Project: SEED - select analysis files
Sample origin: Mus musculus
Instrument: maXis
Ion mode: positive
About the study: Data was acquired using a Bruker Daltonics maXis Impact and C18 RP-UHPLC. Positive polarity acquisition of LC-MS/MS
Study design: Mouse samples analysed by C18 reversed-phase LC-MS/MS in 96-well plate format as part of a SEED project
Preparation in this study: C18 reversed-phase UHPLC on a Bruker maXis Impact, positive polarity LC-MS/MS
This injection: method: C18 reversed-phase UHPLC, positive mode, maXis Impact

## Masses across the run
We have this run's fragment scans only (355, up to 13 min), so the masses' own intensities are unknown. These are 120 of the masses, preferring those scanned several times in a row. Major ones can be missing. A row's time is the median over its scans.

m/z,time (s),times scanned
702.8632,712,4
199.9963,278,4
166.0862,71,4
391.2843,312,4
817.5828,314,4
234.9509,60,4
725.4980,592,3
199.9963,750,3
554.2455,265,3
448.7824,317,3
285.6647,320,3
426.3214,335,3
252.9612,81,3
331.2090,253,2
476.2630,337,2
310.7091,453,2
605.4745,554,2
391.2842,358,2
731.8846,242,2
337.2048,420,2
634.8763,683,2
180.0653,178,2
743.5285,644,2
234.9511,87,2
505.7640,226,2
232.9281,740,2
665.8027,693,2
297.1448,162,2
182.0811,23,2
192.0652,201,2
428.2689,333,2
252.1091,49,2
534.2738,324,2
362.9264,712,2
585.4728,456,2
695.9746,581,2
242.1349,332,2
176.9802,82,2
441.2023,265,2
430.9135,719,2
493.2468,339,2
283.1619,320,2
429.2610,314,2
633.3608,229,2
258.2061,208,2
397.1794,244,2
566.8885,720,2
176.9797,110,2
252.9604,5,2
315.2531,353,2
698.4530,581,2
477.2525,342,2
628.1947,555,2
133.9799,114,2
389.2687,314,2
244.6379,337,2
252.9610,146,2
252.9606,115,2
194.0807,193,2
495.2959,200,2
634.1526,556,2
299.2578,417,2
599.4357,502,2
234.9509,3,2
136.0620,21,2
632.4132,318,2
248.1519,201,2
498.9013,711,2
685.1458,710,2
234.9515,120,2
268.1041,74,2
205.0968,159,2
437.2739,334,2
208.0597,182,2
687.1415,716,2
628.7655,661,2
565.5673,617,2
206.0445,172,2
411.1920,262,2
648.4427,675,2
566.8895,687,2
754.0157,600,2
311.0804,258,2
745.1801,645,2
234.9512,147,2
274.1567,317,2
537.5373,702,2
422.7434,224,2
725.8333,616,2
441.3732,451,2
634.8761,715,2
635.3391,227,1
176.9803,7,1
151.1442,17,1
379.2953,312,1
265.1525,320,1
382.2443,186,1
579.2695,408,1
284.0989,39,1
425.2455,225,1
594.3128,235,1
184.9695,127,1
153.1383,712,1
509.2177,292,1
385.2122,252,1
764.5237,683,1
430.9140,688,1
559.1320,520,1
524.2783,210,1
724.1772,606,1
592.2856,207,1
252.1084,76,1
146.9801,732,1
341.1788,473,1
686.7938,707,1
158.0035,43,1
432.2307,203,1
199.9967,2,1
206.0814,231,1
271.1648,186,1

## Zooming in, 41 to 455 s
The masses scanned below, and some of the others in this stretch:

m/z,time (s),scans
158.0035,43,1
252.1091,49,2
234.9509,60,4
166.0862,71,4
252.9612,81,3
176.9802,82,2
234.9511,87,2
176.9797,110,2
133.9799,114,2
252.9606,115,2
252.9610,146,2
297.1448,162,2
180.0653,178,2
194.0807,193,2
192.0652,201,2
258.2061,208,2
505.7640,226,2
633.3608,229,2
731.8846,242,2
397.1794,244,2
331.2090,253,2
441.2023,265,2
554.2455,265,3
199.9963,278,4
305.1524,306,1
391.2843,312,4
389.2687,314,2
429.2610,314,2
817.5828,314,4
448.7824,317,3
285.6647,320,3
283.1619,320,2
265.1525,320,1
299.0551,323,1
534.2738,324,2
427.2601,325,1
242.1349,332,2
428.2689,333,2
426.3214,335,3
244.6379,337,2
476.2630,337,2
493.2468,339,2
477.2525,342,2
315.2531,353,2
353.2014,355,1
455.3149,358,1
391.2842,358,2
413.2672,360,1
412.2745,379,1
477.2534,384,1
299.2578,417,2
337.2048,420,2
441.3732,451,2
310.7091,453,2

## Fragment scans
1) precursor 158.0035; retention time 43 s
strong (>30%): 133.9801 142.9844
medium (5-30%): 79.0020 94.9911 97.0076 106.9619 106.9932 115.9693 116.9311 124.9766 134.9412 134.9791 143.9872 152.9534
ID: Likely inorganic or metal-containing ion. Confidence 0.80.

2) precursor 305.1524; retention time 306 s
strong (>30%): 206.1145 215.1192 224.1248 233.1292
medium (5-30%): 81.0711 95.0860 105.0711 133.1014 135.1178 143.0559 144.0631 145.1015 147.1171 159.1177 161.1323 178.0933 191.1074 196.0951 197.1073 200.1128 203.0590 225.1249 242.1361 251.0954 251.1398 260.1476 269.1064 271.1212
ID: Small ions: 161.1323 C12H17+, 147.1171 C11H15+, 145.1015 C11H13+, 133.1014 C10H13+, 95.0860 C7H11+.

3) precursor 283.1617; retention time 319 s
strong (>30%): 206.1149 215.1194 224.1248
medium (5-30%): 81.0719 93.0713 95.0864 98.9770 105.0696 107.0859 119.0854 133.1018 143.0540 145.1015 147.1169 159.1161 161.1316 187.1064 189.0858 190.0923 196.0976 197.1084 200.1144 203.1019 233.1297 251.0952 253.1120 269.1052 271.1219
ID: Not annotated.

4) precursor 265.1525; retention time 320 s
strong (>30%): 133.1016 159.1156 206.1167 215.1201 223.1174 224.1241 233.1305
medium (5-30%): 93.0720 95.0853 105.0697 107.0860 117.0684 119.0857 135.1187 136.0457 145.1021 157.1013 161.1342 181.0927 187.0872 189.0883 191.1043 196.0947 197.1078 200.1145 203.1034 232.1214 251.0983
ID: Small ions: 107.0860 C8H11+, 105.0697 C8H9+, 95.0853 C7H11+.

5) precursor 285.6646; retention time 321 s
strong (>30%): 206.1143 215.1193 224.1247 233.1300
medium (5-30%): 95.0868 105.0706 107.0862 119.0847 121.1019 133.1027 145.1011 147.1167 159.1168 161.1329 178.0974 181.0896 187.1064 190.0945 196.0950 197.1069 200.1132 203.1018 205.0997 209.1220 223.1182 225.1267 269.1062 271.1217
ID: No confident match or formula.

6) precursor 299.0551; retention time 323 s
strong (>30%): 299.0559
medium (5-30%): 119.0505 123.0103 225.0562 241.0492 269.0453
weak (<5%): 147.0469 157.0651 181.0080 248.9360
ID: Ion formula C16H11O6+; adduct and structure open. A better scan would help confirm this.

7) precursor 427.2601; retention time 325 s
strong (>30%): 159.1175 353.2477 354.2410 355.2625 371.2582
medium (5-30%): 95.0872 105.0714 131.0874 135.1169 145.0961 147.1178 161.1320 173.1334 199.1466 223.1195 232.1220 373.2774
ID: Small ions: 161.1320 C12H17+, 159.1175 C12H15+, 135.1169 C10H15+.

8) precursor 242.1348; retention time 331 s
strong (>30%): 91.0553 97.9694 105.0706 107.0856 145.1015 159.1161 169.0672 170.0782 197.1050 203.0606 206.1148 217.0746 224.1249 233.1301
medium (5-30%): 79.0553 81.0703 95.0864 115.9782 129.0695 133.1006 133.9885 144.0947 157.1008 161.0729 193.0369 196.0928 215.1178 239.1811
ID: Precursor loses H2O to 224.1249, 2 H2O to 206.1148, C2H6O to 196.0928. Small ions: 105.0706 C8H9+.

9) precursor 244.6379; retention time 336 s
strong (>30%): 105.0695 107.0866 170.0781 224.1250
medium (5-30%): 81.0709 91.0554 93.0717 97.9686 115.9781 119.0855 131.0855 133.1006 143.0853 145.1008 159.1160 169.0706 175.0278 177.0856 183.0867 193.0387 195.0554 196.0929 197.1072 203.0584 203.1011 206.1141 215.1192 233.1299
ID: No annotation.

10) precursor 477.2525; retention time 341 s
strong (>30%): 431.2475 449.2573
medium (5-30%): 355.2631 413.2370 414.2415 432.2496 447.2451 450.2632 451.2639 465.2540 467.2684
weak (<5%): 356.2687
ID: Precursor loses CO to 449.2573, CH2O2 to 431.2475, CH2O2 + H2O to 413.2370.

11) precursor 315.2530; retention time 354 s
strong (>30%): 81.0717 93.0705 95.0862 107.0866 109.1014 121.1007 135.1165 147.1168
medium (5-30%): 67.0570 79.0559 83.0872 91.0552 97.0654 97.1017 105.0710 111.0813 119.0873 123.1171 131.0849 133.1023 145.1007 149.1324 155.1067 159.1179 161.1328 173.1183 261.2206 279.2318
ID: C18H35O4+; most likely C18H34O4 as [M+H]+. No structure assigned. Confidence 0.90.
Annotated peaks:
91.0552 C7H7+
93.0705 C7H9+
95.0862 C7H11+
97.0654 C6H9O+
97.1017 C7H13+
109.1014 C8H13+
111.0813 C7H11O+
121.1007 C9H13+
123.1171 C9H15+
131.0849 C10H11+
135.1165 C10H15+
145.1007 C11H13+
147.1168 C11H15+
149.1324 C11H17+
155.1067 C9H15O2+
161.1328 C12H17+
261.2206 C18H29O+ loss of 3 H2O
279.2318 C18H31O2+ loss of 2 H2O
Possible structures for C18H34O4 [M+H]+ (probability):
18-hydroxy-(9,10)-epoxy-octadecanoate, O=C(O)CCCCCCCC1OC1CCCCCCCCO 11%
none of these 89%

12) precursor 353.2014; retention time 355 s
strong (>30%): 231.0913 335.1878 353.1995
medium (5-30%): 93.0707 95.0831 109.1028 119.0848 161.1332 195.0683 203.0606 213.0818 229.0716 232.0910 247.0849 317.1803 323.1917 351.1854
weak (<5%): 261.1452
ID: Precursor loses CH2O to 323.1917, 2 H2O to 317.1803. Small ions: 161.1332 C12H17+.

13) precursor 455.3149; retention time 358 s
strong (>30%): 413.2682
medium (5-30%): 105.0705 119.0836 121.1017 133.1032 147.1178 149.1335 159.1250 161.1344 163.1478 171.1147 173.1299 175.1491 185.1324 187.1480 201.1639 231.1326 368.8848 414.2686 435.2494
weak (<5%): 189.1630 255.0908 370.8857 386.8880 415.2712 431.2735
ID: C29H43O4+; most likely C29H42O4 as [M+H]+. No structure assigned. Confidence 0.71.
Annotated peaks:
105.0705 C8H9+
121.1017 C9H13+
163.1478 C12H19+
175.1491 C13H19+
185.1324 C14H17+
187.1480 C14H19+
189.1630 C14H21+
201.1639 C15H21+
413.2682 C26H37O4+ loss of C3H6

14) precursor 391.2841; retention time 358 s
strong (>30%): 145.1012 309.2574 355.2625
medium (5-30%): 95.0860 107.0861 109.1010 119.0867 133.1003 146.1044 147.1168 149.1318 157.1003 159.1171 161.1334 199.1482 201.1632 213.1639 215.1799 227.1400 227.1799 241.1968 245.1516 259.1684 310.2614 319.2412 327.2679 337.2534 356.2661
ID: 12-Ketolithocholic acid, C24H38O4, [M+H]+, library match (level 2). SMILES CC(CCC(=O)O)C1CCC2C3CCC4CC(O)CCC4(C)C3CC(=O)C12C. Belongs to Lipids and lipid-like molecules > Steroids and steroid derivatives.
Annotated peaks:
95.0860 C7H11+
107.0861 C8H11+
109.1010 C8H13+
133.1003 C10H13+
145.1012 C11H13+
147.1168 C11H15+
149.1318 C11H17+
157.1003 C12H13+
159.1171 C12H15+
161.1334 C12H17+
199.1482 C15H19+
201.1632 C15H21+
213.1639 C16H21+
215.1799 C16H23+
227.1799 C17H23+
259.1684 C17H23O2+
309.2574 C23H33+
319.2412 C24H31+
327.2679 C23H35O+ loss of CH2O2 + H2O
337.2534 C24H33O+ loss of 3 H2O
355.2625 C24H35O2+ loss of 2 H2O

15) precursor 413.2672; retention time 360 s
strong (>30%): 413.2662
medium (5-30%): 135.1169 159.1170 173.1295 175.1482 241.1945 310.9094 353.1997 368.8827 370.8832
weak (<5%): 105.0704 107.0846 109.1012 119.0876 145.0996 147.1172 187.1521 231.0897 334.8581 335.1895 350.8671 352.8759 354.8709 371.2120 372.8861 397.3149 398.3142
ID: Appears at about the same time as scan 14, and together they fit one molecule, C24H38O4, as [M+H]+ there and [M+Na]+ here. The ion is then C24H38NaO4+.

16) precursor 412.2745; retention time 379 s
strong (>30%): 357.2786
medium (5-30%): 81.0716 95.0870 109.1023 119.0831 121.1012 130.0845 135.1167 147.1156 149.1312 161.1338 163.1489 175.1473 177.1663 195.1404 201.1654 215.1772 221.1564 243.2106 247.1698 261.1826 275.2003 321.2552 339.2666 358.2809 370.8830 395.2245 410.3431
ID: Small ions: 135.1167 C10H15+, 121.1012 C9H13+.

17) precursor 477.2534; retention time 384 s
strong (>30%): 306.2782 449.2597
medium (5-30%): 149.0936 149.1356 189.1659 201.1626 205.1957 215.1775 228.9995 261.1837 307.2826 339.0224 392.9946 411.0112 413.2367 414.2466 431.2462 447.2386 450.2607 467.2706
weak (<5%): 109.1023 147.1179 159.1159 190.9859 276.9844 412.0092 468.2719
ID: Precursor loses CO to 449.2597, CH2O2 + H2O to 413.2367.

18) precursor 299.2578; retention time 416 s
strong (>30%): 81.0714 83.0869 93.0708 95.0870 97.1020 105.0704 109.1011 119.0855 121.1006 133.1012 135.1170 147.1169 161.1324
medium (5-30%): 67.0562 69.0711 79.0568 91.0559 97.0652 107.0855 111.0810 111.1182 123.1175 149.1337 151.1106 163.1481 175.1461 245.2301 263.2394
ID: Ion formula C18H35O3+; adduct and structure open. Confidence 0.98.
Annotated peaks:
93.0708 C7H9+
97.0652 C6H9O+
97.1020 C7H13+
105.0704 C8H9+
107.0855 C8H11+
109.1011 C8H13+
111.0810 C7H11O+
119.0855 C9H11+
121.1006 C9H13+
123.1175 C9H15+
133.1012 C10H13+
135.1170 C10H15+
147.1169 C11H15+
161.1324 C12H17+
163.1481 C12H19+

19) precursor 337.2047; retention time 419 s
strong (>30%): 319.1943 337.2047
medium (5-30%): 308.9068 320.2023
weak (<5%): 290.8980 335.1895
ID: C19H30ClN2O+; most likely C19H29ClN2O as [M+H]+. No structure assigned. A better scan would help confirm this. Confidence 0.71.
Annotated peaks:
319.1943 C19H28ClN2+ loss of H2O
320.2023 C19H29ClN2+•
337.2047 C19H30ClN2O+ precursor
Possible structures for C19H29ClN2O [M+H]+ (probability):
CN1CCN(CC(c2cccc(Cl)c2)C2(O)CCCCC2)CC1 33%
none of these 67%

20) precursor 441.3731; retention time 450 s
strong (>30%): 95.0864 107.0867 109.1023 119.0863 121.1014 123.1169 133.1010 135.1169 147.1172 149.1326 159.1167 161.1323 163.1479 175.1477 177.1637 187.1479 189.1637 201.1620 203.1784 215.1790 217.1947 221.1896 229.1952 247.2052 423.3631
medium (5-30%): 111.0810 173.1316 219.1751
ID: Ion formula C30H49O2+; adduct and structure open. Confidence 1.00. Class: Prenol lipids.
Annotated peaks:
95.0864 C7H11+
111.0810 C7H11O+
119.0863 C9H11+
121.1014 C9H13+
123.1169 C9H15+
133.1010 C10H13+
135.1169 C10H15+
147.1172 C11H15+
149.1326 C11H17+
159.1167 C12H15+
161.1323 C12H17+
163.1479 C12H19+
173.1316 C13H17+
175.1477 C13H19+
177.1637 C13H21+
187.1479 C14H19+
189.1637 C14H21+
215.1790 C16H23+
217.1947 C16H25+
219.1751 C15H23O+
221.1896 C15H25O+
229.1952 C17H25+
247.2052 C17H27O+
423.3631 C30H47O+ loss of H2O

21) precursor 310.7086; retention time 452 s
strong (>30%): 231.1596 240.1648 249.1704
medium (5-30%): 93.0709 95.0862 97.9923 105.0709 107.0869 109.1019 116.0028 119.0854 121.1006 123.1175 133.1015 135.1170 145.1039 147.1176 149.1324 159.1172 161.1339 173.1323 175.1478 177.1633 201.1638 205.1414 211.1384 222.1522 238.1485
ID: Small ions: 95.0862 C7H11+.

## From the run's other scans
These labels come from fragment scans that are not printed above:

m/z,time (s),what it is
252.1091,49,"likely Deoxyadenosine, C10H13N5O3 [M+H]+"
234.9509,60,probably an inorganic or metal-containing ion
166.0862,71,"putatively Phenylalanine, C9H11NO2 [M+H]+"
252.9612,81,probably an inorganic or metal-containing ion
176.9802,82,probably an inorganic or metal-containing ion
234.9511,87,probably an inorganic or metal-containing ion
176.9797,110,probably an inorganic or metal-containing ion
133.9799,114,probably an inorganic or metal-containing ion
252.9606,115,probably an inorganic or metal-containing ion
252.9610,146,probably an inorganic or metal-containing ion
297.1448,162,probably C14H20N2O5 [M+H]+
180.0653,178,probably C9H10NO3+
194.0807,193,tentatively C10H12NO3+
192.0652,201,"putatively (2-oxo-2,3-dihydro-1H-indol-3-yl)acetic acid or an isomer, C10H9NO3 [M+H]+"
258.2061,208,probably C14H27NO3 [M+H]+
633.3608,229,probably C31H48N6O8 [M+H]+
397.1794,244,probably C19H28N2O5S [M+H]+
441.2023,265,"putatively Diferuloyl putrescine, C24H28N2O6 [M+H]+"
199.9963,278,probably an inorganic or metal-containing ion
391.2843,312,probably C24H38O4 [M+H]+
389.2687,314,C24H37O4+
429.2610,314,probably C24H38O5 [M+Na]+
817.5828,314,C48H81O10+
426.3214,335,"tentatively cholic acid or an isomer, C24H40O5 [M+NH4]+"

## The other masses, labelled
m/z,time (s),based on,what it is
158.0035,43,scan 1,probably an inorganic or metal-containing ion
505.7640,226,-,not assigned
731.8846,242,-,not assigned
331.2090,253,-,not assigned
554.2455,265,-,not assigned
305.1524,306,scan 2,not assigned
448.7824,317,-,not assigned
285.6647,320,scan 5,not assigned
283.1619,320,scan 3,not assigned
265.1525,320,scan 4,not assigned
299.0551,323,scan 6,probably C16H11O6+
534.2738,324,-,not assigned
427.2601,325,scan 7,not assigned
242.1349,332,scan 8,not assigned
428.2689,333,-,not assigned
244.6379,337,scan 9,not assigned
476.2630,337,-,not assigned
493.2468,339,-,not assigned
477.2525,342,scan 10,not assigned
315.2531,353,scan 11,probably C18H34O4 [M+H]+
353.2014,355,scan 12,not assigned
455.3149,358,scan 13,probably C29H42O4 [M+H]+
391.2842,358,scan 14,"putatively 12-Ketolithocholic acid, C24H38O4 [M+H]+"
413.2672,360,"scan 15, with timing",probably [M+Na]+ of the molecule that gives 391.2842 (putatively 12-Ketolithocholic acid)
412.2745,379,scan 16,not assigned
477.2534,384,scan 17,not assigned
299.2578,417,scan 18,C18H35O3+
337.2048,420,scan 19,probably C19H29ClN2O [M+H]+
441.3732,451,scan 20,C30H49O2+
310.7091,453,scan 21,not assigned

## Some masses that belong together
- At 358 s, 2 masses probably come from one molecule, putatively 12-Ketolithocholic acid (C24H38O4): 391.2842 [M+H]+ and 413.2672 [M+Na]+.